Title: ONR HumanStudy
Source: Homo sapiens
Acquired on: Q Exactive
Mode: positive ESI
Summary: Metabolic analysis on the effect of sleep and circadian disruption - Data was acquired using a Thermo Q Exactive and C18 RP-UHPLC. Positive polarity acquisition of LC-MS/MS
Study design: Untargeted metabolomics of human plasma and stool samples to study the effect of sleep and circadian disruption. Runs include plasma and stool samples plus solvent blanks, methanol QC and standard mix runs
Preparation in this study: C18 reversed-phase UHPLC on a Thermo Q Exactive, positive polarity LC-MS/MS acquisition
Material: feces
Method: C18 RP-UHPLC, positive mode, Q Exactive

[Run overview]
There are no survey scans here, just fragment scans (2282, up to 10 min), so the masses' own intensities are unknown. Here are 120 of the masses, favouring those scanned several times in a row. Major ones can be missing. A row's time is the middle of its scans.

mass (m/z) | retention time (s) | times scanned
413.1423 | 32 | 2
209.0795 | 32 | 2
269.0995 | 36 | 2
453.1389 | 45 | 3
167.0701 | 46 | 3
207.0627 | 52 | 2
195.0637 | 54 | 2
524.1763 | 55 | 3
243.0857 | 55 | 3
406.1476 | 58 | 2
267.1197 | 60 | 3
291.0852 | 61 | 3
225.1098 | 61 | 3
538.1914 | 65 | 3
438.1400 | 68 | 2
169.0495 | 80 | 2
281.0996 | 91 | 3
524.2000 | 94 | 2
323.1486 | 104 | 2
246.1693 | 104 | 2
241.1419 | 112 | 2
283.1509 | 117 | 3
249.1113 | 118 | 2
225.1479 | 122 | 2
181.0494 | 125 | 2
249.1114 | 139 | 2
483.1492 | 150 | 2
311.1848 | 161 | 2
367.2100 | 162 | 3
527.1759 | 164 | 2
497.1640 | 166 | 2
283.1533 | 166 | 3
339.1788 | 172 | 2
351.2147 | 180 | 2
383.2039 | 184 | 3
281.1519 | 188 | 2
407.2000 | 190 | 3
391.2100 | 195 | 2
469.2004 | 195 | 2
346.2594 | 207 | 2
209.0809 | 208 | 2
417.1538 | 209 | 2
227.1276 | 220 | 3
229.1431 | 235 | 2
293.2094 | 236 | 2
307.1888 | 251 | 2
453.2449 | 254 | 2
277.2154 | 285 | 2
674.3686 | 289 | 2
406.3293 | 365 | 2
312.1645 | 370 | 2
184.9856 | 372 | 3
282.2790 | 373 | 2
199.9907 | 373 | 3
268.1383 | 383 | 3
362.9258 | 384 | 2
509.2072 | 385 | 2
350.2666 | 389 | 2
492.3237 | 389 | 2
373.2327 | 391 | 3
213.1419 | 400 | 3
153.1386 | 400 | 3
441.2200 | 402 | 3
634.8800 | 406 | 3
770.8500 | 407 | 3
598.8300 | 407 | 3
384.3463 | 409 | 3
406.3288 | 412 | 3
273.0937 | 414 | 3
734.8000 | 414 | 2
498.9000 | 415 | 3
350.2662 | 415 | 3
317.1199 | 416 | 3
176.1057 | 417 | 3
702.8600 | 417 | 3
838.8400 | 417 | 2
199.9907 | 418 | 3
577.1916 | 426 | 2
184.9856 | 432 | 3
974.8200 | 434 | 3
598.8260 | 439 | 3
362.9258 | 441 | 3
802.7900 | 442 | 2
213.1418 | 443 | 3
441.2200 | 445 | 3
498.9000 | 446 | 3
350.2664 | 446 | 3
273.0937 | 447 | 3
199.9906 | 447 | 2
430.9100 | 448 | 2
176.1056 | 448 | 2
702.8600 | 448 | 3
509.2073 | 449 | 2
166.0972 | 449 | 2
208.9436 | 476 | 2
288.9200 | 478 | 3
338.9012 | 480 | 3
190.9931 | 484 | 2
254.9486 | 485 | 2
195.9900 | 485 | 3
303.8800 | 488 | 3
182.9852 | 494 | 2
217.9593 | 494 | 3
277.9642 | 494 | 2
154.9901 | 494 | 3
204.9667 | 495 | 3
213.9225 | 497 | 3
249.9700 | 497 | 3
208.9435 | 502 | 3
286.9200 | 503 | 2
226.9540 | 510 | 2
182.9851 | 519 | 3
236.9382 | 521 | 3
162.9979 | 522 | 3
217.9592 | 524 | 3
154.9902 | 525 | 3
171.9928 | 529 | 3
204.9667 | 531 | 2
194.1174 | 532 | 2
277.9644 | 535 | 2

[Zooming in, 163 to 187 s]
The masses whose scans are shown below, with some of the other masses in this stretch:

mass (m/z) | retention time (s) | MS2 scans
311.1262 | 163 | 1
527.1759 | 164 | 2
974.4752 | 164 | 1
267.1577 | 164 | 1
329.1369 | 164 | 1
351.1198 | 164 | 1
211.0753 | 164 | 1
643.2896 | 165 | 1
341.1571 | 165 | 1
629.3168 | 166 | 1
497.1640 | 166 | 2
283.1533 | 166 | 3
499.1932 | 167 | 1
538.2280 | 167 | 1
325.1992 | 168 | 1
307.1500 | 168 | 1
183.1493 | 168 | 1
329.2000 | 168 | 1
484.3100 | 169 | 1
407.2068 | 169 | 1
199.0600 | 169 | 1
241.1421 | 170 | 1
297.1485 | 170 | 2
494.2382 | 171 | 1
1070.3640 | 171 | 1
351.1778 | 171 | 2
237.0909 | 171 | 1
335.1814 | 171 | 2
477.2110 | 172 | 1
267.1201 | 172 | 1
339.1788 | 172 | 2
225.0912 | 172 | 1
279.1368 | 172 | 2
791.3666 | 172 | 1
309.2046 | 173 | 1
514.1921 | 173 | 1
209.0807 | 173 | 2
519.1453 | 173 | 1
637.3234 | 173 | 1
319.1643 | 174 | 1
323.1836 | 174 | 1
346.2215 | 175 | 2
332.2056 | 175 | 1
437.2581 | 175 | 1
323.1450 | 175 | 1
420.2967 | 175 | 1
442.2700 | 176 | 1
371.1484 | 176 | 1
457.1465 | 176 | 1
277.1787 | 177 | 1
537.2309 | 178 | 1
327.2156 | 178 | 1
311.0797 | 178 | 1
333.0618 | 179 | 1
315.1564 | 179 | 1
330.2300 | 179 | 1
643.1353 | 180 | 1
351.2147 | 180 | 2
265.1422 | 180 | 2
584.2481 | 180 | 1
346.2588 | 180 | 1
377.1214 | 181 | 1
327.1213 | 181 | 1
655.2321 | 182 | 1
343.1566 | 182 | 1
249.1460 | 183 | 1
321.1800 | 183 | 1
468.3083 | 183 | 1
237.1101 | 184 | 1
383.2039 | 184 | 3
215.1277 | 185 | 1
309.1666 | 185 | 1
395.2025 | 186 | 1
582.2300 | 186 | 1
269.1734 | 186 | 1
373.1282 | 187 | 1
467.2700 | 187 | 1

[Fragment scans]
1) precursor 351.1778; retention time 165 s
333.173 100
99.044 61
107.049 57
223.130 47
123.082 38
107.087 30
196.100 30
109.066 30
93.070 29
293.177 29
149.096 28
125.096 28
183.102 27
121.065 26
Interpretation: Fragments with one fitting formula: 109.066 C7H9O+, 107.087 C8H11+, 93.070 C7H9+. No formula scored well. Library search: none.

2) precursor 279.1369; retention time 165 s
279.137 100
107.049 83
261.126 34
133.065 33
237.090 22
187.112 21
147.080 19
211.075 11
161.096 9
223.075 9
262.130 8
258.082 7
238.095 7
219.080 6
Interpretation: Likely formula C19H18O2 ([M+H]+, ion C19H19O2+). Confidence 0.72.
Peak assignments:
- 107.049 C7H7O+
- 133.065 C9H9O+
- 147.080 C10H11O+
- 161.096 C11H13O+
- 187.112 C13H15O+ loss of C6H4O
- 211.075 C14H11O2+ loss of C5H8
- 219.080 C16H11O+ loss of C3H8O
- 223.075 C15H11O2+ loss of C4H8
- 237.090 C16H13O2+ loss of C3H6
- 261.126 C19H17O+ loss of H2O
- 279.137 precursor

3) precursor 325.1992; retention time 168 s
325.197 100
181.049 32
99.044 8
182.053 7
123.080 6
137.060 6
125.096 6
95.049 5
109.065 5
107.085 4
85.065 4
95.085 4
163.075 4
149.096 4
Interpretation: Fragments with one fitting formula: 107.085 C8H11+, 95.085 C7H11+. Candidate ion formulas, none certain: C18H29O5+ 0.49. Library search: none.

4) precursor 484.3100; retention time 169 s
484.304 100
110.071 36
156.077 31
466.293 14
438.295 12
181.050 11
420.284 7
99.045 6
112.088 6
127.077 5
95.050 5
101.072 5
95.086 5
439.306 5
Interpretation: Fragments with one fitting formula: 101.072 C4H9N2O+, 99.045 C5H7O2+, 95.086 C7H11+, 95.050 C6H7O+. No formula scored well. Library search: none.

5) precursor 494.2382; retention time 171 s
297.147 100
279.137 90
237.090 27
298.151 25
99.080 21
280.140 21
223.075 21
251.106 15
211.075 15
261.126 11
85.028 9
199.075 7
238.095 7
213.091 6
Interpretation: Likely formula C25H32O9 ([M+NH4]+, ion C25H36NO9+). Confidence 1.00.
Peak assignments:
- 85.028 C4H5O2+
- 99.080 C6H11O+
- 199.075 C13H11O2+
- 211.075 C14H11O2+
- 213.091 C14H13O2+
- 223.075 C15H11O2+
- 237.090 C16H13O2+
- 251.106 C17H15O2+
- 261.126 C19H17O+
- 297.147 C19H21O3+

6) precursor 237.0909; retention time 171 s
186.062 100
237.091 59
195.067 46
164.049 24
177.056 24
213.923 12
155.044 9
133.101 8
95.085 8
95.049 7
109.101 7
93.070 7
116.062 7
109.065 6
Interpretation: Fragments with one fitting formula: 95.085 C7H11+. No formula scored well. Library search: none.

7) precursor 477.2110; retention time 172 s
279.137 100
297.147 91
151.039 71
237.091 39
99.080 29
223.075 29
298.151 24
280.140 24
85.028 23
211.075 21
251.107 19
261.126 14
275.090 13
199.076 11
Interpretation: Elutes with scan 5, and the two masses fit one molecule, C25H32O9, as [M+NH4]+ there and [M+H]+ here. The ion is then C25H33O9+.
Peak assignments:
- 85.028 C4H5O2+
- 99.080 C6H11O+
- 151.039 C8H7O3+
- 199.076 C13H11O2+
- 211.075 C14H11O2+
- 223.075 C15H11O2+
- 237.091 C16H13O2+
- 251.107 C17H15O2+
- 261.126 C19H17O+
- 275.090 C15H15O5+
- 279.137 C19H19O2+
- 297.147 C19H21O3+

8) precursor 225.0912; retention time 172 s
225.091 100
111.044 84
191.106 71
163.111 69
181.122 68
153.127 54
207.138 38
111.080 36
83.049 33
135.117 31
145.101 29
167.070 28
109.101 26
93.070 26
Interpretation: Ion formula probably C15H13O2+. The call may need more than this one scan.

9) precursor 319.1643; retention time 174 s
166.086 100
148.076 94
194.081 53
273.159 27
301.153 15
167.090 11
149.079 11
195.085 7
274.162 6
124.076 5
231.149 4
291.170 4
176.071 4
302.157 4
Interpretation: Likely formula C17H22N2O4 ([M+H]+, ion C17H23N2O4+). Confidence 0.96.
Peak assignments:
- 124.076 C7H10NO+
- 148.076 C9H10NO+
- 166.086 C9H12NO2+
- 194.081 C10H12NO3+
- 231.149 C14H19N2O+ loss of C3H4O3
- 273.159 C16H21N2O2+ loss of CH2O2
- 301.153 C17H21N2O3+ loss of H2O

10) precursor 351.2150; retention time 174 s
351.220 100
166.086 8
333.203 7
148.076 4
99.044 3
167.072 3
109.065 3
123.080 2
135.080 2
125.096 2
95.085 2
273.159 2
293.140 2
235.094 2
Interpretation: Fragments with one fitting formula: 95.085 C7H11+. No formula scored well. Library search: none.

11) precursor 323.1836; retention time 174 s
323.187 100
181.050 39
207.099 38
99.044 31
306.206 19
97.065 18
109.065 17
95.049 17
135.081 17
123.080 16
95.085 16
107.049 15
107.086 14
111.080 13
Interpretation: Fragments with one fitting formula: 107.086 C8H11+, 95.085 C7H11+. No formula scored well. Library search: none.

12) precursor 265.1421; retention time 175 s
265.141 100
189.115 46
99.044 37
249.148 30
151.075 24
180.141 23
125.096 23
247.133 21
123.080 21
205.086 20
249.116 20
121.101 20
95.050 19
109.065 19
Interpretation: Composition C15H21O4+; not identified further. Confidence 1.00.
Peak assignments:
- 95.050 C6H7O+
- 99.044 C5H7O2+
- 109.065 C7H9O+
- 121.101 C9H13+
- 151.075 C9H11O2+
- 205.086 C12H13O3+ loss of C3H8O
- 247.133 C15H19O3+ loss of H2O
- 265.141 precursor

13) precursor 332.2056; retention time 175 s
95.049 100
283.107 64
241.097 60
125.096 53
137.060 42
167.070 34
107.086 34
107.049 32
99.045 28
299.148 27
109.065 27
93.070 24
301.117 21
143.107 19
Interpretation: Likely formula C16H26O6 ([M+NH4]+, ion C16H30NO6+). Confidence 0.93.
Peak assignments:
- 93.070 C7H9+
- 95.049 C6H7O+
- 99.045 C5H7O2+
- 107.049 C7H7O+
- 107.086 C8H11+
- 109.065 C7H9O+
- 137.060 C8H9O2+
- 143.107 C8H15O2+
- 167.070 C9H11O3+

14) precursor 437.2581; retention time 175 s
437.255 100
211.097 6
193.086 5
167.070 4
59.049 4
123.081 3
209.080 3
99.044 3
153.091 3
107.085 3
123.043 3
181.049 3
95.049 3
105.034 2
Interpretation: Fragments with one fitting formula: 107.085 C8H11+, 59.049 C3H7O+. Candidate ion formulas, none certain: C18H37N4O8+ 0.20. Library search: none.

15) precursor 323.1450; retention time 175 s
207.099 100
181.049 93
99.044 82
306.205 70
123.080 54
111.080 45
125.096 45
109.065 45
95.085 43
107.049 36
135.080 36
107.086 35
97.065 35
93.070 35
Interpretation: Fragments with one fitting formula: 107.086 C8H11+, 95.085 C7H11+, 93.070 C7H9+. No formula scored well. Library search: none.

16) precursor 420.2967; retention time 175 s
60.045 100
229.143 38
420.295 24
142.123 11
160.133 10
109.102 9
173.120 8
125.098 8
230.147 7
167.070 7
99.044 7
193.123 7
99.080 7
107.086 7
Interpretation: Fragments with one fitting formula: 109.102 C8H13+, 107.086 C8H11+, 60.045 C2H6NO+. No formula scored well. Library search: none.

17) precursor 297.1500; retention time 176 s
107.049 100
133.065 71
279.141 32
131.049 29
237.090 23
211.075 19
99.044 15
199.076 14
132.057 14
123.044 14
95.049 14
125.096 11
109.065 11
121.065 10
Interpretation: Likely formula C19H20O3 ([M+H]+, ion C19H21O3+). Confidence 0.77.
Peak assignments:
- 95.049 C6H7O+
- 99.044 C5H7O2+
- 107.049 C7H7O+
- 109.065 C7H9O+
- 121.065 C8H9O+
- 123.044 C7H7O2+
- 131.049 C9H7O+
- 133.065 C9H9O+
- 199.076 C13H11O2+ loss of C6H10O
- 211.075 C14H11O2+ loss of C5H10O
- 237.090 C16H13O2+ loss of C3H8O

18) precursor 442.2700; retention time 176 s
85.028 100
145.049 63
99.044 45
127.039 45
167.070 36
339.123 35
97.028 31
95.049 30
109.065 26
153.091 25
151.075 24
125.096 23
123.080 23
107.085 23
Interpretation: Fragments with one fitting formula: 107.085 C8H11+, 85.028 C4H5O2+. Candidate ion formulas, none certain: C23H41NO5P+ 0.36; C25H36N3O4+ 0.19. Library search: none.

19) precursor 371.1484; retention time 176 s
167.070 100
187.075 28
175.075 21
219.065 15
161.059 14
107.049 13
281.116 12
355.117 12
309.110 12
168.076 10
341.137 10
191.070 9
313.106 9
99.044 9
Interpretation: Ion formula probably C21H23O6+. This scan alone may not settle the call. Confidence 0.86.
Peak assignments:
- 99.044 C5H7O2+
- 107.049 C7H7O+
- 161.059 C10H9O2+
- 167.070 C9H11O3+
- 175.075 C11H11O2+
- 187.075 C12H11O2+
- 191.070 C11H11O3+
- 219.065 C12H11O4+
- 281.116 C18H17O3+ loss of C3H6O3
- 309.110 C19H17O4+ loss of C2H6O2
- 313.106 C18H17O5+ loss of C3H6O
- 341.137 C20H21O5+ loss of CH2O
- 355.117 C20H19O6+ loss of CH4
Chance of each structure for C21H24O7 [M+H-H2O]+:
- Simulanol, COc1cc(C2Oc3c(OC)cc(C=CCO)cc3C2CO)cc(OC)c1O, p=0.16
- something else, p=0.84

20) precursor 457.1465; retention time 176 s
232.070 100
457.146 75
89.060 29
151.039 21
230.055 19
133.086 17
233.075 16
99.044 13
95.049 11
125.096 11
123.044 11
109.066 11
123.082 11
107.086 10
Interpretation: Likely formula C22H26O9 ([M+Na]+, ion C22H26NaO9+). Confidence 0.88.
Peak assignments:
- 89.060 C4H9O2+
- 95.049 C6H7O+
- 99.044 C5H7O2+
- 107.086 C8H11+
- 109.066 C7H9O+
- 123.044 C7H7O2+
- 133.086 C6H13O3+
- 151.039 C8H7O3+
- 457.146 precursor
Chance of each structure for C22H26O9 [M+Na]+:
- COc1cc(C(=O)C(CO)Oc2c(OC)cc(C=CCO)cc2OC)cc(OC)c1O (in silico), p=0.13
- COc1cc(C(O)C(CO)Oc2c(OC)cc(C=CCO)cc2OC)cc2c1OCO2 (in silico), p=0.05
- something else, p=0.82

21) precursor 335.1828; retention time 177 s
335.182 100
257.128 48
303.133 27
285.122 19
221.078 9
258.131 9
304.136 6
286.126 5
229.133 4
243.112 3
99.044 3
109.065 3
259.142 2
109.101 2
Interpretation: Ion formula probably C17H28NaO5+. This scan alone may not settle the call.

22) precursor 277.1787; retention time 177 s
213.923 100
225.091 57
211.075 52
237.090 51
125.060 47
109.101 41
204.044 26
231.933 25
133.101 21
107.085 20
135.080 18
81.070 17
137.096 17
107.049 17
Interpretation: Likely formula C17H24O3 ([M+H]+, ion C17H25O3+). Confidence 0.82.
Peak assignments:
- 81.070 C6H9+
- 107.049 C7H7O+
- 107.085 C8H11+
- 109.101 C8H13+
- 125.060 C7H9O2+
- 133.101 C10H13+
- 135.080 C9H11O+
- 137.096 C9H13O+

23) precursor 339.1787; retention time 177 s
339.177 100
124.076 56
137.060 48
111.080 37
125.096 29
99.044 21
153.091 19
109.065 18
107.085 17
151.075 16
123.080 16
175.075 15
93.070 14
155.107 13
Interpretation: Likely formula C18H26O6 ([M+H]+, ion C18H27O6+). This scan alone may not settle the call. Confidence 0.72.
Peak assignments:
- 93.070 C7H9+
- 99.044 C5H7O2+
- 107.085 C8H11+
- 109.065 C7H9O+
- 111.080 C7H11O+
- 137.060 C8H9O2+
- 151.075 C9H11O2+
- 153.091 C9H13O2+
- 155.107 C9H15O2+
- 175.075 C11H11O2+
- 339.177 precursor

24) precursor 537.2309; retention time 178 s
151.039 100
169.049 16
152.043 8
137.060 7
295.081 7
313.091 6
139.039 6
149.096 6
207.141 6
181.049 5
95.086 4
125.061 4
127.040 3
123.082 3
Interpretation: Likely formula C27H36O11 ([M+H]+, ion C27H37O11+). Confidence 0.73. Class: Tannins.
Peak assignments:
- 95.086 C7H11+
- 137.060 C8H9O2+
- 139.039 C7H7O3+
- 149.096 C10H13O+
- 151.039 C8H7O3+
- 169.049 C8H9O4+
- 181.049 C9H9O4+
- 295.081 C14H15O7+
- 313.091 C14H17O8+

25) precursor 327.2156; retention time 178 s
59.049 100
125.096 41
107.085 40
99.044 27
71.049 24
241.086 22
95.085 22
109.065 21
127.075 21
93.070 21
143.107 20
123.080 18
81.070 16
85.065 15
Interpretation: Likely formula C18H30O5 ([M+H]+, ion C18H31O5+). Confidence 0.83.
Peak assignments:
- 59.049 C3H7O+
- 71.049 C4H7O+
- 81.070 C6H9+
- 85.065 C5H9O+
- 93.070 C7H9+
- 95.085 C7H11+
- 99.044 C5H7O2+
- 107.085 C8H11+
- 109.065 C7H9O+
- 127.075 C7H11O2+
- 143.107 C8H15O2+

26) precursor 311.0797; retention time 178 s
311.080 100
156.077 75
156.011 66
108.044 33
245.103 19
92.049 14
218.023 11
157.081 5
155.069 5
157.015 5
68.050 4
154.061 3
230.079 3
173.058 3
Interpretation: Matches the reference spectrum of Sulfadimethoxine. Formula C12H14N4O4S, ion [M+H]+, structure COc1cc(NS(=O)(=O)c2ccc(N)cc2)nc(OC)n1. The isomer Sulfadoxine (COc1ncnc(NS(=O)(=O)c2ccc(N)cc2)c1OC) fits about as well.
Peak assignments:
- 92.049 C6H6N+
- 108.044 C6H6NO+
- 154.061 C6H8N3O2+
- 156.011 C6H6NO2S+
- 156.077 C6H10N3O2+
- 218.023 C6H8N3O4S+ loss of C6H7N
- 245.103 C12H13N4O2+ loss of H2O2S
- 311.080 precursor

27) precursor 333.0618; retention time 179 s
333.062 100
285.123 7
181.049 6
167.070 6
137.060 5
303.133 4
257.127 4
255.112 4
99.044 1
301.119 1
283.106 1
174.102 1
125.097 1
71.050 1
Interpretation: Appears at about the same time as scan 26, and together they fit one molecule, C12H14N4O4S, as [M+H]+ there and [M+Na]+ here. That would make the ion C12H14N4NaO4S+.
Peak assignments:
- 71.050 C4H7O+
- 99.044 C5H7O2+
- 137.060 C8H9O2+
- 167.070 C9H11O3+
- 174.102 C10H12N3+
- 333.062 precursor

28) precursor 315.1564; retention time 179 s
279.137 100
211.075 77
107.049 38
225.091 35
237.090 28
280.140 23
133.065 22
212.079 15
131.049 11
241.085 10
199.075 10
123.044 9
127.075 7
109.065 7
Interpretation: Likely formula C19H22O4 ([M+H]+, ion C19H23O4+). Confidence 0.87.
Peak assignments:
- 107.049 C7H7O+
- 109.065 C7H9O+
- 123.044 C7H7O2+
- 127.075 C7H11O2+
- 131.049 C9H7O+
- 133.065 C9H9O+
- 199.075 C13H11O2+
- 211.075 C14H11O2+
- 225.091 C15H13O2+ loss of C4H10O2
- 237.090 C16H13O2+
- 241.085 C15H13O3+ loss of C4H10O
- 279.137 C19H19O2+ loss of 2 H2O
Chance of each structure for C19H22O4 [M+H]+:
- Oc1ccc2cc1Oc1ccc(cc1)CCC(O)CC(O)CC2, p=0.30
- Oc1ccc2cc1Oc1ccc(cc1)CCCCC(O)C(O)C2 (in silico), p=0.05
- something else, p=0.65

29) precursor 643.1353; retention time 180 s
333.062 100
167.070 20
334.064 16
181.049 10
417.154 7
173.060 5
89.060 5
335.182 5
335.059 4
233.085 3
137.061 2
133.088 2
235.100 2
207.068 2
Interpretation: Appears at about the same time as scan 26, and the two masses fit one molecule, C12H14N4O4S, as [M+H]+ there and [2M+Na]+ here. Likely Sulfadimethoxine, COc1cc(NS(=O)(=O)c2ccc(N)cc2)nc(OC)n1 (C12H14N4O4S, [2M+Na]+). This ion alone may not settle the call. Confidence 0.73.
Peak assignments:
- 89.060 C4H9O2+

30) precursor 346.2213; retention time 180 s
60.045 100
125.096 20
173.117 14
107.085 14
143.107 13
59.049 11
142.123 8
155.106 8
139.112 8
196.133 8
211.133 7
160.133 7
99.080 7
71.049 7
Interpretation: Ion formula probably C17H32NO6+. This scan alone may not settle the call. Confidence 0.87.
Peak assignments:
- 59.049 C3H7O+
- 71.049 C4H7O+
- 99.080 C6H11O+
- 107.085 C8H11+
- 139.112 C9H15O+
- 143.107 C8H15O2+
- 155.106 C9H15O2+
- 160.133 C8H18NO2+
- 173.117 C9H17O3+
- 196.133 C11H18NO2+
- 211.133 C12H19O3+

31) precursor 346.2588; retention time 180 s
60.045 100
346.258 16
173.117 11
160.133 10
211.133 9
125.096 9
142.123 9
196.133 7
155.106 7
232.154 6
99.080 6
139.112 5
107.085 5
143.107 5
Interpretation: Ion formula probably C18H36NO5+. This scan alone may not settle the call. Confidence 0.72.
Peak assignments:
- 99.080 C6H11O+
- 107.085 C8H11+
- 139.112 C9H15O+
- 143.107 C8H15O2+
- 155.106 C9H15O2+
- 160.133 C8H18NO2+
- 173.117 C9H17O3+
- 232.154 C11H22NO4+
- 346.258 precursor

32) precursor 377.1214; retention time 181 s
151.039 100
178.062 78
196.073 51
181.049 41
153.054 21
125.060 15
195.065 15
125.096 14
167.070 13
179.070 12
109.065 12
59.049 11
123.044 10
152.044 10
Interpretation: Likely formula C19H20O8 ([M+H]+, ion C19H21O8+). Confidence 0.82.
Peak assignments:
- 59.049 C3H7O+
- 109.065 C7H9O+
- 123.044 C7H7O2+
- 125.060 C7H9O2+
- 151.039 C8H7O3+
- 153.054 C8H9O3+
- 167.070 C9H11O3+
- 179.070 C10H11O3+
- 181.049 C9H9O4+
- 195.065 C10H11O4+

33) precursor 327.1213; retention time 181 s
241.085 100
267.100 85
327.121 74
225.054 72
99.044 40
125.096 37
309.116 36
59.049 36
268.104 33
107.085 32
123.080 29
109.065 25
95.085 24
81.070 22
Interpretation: Neutral losses: C2H4O2 to 267.100. Fragments with one fitting formula: 107.085 C8H11+, 95.085 C7H11+, 81.070 C6H9+, 59.049 C3H7O+. Candidate ion formulas, none certain: C11H23N2O7S+ 0.09. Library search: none.

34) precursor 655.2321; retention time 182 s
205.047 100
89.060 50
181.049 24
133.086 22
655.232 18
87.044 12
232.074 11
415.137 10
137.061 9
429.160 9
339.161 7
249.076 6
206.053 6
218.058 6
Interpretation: Likely formula C32H40O13 ([M+Na]+, ion C32H40NaO13+). This scan alone may not settle the call. Confidence 0.80.
Peak assignments:
- 87.044 C4H7O2+
- 89.060 C4H9O2+
- 133.086 C6H13O3+
- 181.049 C9H9O4+
- 205.047 C9H10NaO4+
- 249.076 C13H13O5+
- 339.161 C21H23O4+
- 655.232 precursor

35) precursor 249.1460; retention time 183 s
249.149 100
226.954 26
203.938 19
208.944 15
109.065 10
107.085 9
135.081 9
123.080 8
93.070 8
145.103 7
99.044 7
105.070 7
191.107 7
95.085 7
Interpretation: Composition C15H21O3+; not identified further. Confidence 0.96.
Peak assignments:
- 93.070 C7H9+
- 95.085 C7H11+
- 99.044 C5H7O2+
- 105.070 C8H9+
- 107.085 C8H11+
- 109.065 C7H9O+
- 135.081 C9H11O+
- 191.107 C12H15O2+ loss of C3H6O
- 249.149 precursor

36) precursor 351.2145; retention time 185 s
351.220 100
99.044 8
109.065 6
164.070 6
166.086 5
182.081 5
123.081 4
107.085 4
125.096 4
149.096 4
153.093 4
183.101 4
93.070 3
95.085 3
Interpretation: Composition C20H31O5+; not identified further. This scan alone may not settle the call. Confidence 0.96.
Peak assignments:
- 93.070 C7H9+
- 95.085 C7H11+
- 99.044 C5H7O2+
- 107.085 C8H11+
- 109.065 C7H9O+
- 149.096 C10H13O+
- 183.101 C10H15O3+
- 351.220 precursor

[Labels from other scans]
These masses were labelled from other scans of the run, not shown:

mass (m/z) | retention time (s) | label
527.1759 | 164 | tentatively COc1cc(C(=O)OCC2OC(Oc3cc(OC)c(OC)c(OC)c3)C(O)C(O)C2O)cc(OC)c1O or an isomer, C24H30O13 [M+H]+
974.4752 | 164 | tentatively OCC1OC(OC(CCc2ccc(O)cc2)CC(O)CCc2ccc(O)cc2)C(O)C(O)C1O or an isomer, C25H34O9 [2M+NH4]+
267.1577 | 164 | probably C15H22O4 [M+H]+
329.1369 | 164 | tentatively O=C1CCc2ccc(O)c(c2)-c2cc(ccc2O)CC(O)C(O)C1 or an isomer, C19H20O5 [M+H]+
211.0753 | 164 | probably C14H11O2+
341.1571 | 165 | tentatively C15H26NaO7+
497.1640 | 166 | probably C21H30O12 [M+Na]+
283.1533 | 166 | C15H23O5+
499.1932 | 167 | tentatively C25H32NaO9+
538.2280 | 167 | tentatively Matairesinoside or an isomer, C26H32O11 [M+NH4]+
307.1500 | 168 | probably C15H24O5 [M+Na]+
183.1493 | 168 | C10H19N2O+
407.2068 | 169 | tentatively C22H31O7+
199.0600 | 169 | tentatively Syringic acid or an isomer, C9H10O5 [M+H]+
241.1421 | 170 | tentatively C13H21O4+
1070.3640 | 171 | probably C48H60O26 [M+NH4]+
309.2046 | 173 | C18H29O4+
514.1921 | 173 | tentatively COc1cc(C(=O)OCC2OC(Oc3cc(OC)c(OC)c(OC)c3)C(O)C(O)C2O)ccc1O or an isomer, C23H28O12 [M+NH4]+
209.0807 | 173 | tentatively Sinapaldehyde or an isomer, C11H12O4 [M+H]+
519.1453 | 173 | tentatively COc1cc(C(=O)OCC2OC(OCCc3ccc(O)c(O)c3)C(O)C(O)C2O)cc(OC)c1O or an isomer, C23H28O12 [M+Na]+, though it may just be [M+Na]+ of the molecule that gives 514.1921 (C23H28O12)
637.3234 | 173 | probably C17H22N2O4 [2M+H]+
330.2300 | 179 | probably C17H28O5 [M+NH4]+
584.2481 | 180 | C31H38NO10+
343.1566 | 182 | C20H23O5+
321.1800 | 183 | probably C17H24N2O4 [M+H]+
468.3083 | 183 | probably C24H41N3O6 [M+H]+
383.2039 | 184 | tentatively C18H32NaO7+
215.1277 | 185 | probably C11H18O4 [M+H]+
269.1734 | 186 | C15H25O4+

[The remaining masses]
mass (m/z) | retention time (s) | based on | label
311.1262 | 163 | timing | probably [M+H-H2O]+ of the molecule that gives 329.1369 (tentatively O=C1CCc2ccc(O)c(c2)-c2cc(ccc2O)CC(O)C(O)C1 or an isomer)
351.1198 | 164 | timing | probably [M+Na]+ of the molecule that gives 329.1369 (tentatively O=C1CCc2ccc(O)c(c2)-c2cc(ccc2O)CC(O)C(O)C1 or an isomer)
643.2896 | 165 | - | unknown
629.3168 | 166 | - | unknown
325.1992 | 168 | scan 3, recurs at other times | unknown (perhaps background, or a peak's tail)
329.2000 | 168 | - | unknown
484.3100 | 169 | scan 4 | unknown
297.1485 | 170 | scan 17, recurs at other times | probably C19H20O3 [M+H]+ (perhaps background, or a peak's tail)
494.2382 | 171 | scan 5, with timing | probably [M+NH4]+ of the molecule that gives 477.2110 (C25H32O9)
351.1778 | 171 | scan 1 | unknown
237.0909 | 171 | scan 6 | unknown
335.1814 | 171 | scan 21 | tentatively C17H28NaO5+
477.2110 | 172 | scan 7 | probably C25H32O9 [M+H]+
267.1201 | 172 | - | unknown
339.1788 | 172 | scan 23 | probably C18H26O6 [M+H]+
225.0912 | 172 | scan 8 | tentatively C15H13O2+
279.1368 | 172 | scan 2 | probably C19H18O2 [M+H]+
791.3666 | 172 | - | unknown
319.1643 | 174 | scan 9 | probably C17H22N2O4 [M+H]+
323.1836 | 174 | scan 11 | unknown
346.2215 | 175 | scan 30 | tentatively C17H32NO6+
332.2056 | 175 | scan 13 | probably C16H26O6 [M+NH4]+
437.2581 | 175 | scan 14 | unknown
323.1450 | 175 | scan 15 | unknown
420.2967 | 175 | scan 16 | unknown
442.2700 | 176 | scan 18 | unknown
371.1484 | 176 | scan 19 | tentatively C21H23O6+
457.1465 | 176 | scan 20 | probably C22H26O9 [M+Na]+
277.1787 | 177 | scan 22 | probably C17H24O3 [M+H]+
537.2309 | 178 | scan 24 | probably C27H36O11 [M+H]+
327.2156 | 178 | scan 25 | probably C18H30O5 [M+H]+
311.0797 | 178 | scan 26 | putatively Sulfadimethoxine or an isomer, C12H14N4O4S [M+H]+, often an added standard
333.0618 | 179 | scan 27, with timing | probably [M+Na]+ of the molecule that gives 311.0797 (putatively Sulfadimethoxine or an isomer), often an added standard
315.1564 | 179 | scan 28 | probably C19H22O4 [M+H]+
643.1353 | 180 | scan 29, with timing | probably [2M+Na]+ of the molecule that gives 311.0797 (putatively Sulfadimethoxine or an isomer), often an added standard
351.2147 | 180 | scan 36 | probably C20H31O5+
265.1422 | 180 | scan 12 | C15H21O4+
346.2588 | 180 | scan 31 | tentatively C18H36NO5+
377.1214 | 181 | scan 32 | probably C19H20O8 [M+H]+
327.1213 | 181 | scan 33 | unknown
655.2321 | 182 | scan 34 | probably C32H40O13 [M+Na]+
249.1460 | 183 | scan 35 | C15H21O3+
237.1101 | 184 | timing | probably [M+Na]+ of the molecule that gives 215.1277 (C11H18O4)
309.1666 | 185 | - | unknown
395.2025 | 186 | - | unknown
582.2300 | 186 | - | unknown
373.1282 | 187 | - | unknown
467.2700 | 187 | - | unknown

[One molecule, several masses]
- At 164 s, 3 masses probably come from one molecule, tentatively O=C1CCc2ccc(O)c(c2)-c2cc(ccc2O)CC(O)C(O)C1 or an isomer (C19H20O5): 329.1369 [M+H]+, 351.1198 [M+Na]+ and 311.1262 [M+H-H2O]+.
- At 172 s, 2 masses probably come from one molecule, C25H32O9: 477.2110 [M+H]+ and 494.2382 [M+NH4]+.
- At 178 s, 3 masses probably come from one molecule, putatively Sulfadimethoxine or an isomer (C12H14N4O4S), often an added standard: 311.0797 [M+H]+, 333.0618 [M+Na]+ and 643.1353 [2M+Na]+.
- At 185 s, 2 masses probably come from one molecule, C11H18O4: 215.1277 [M+H]+ and 237.1101 [M+Na]+.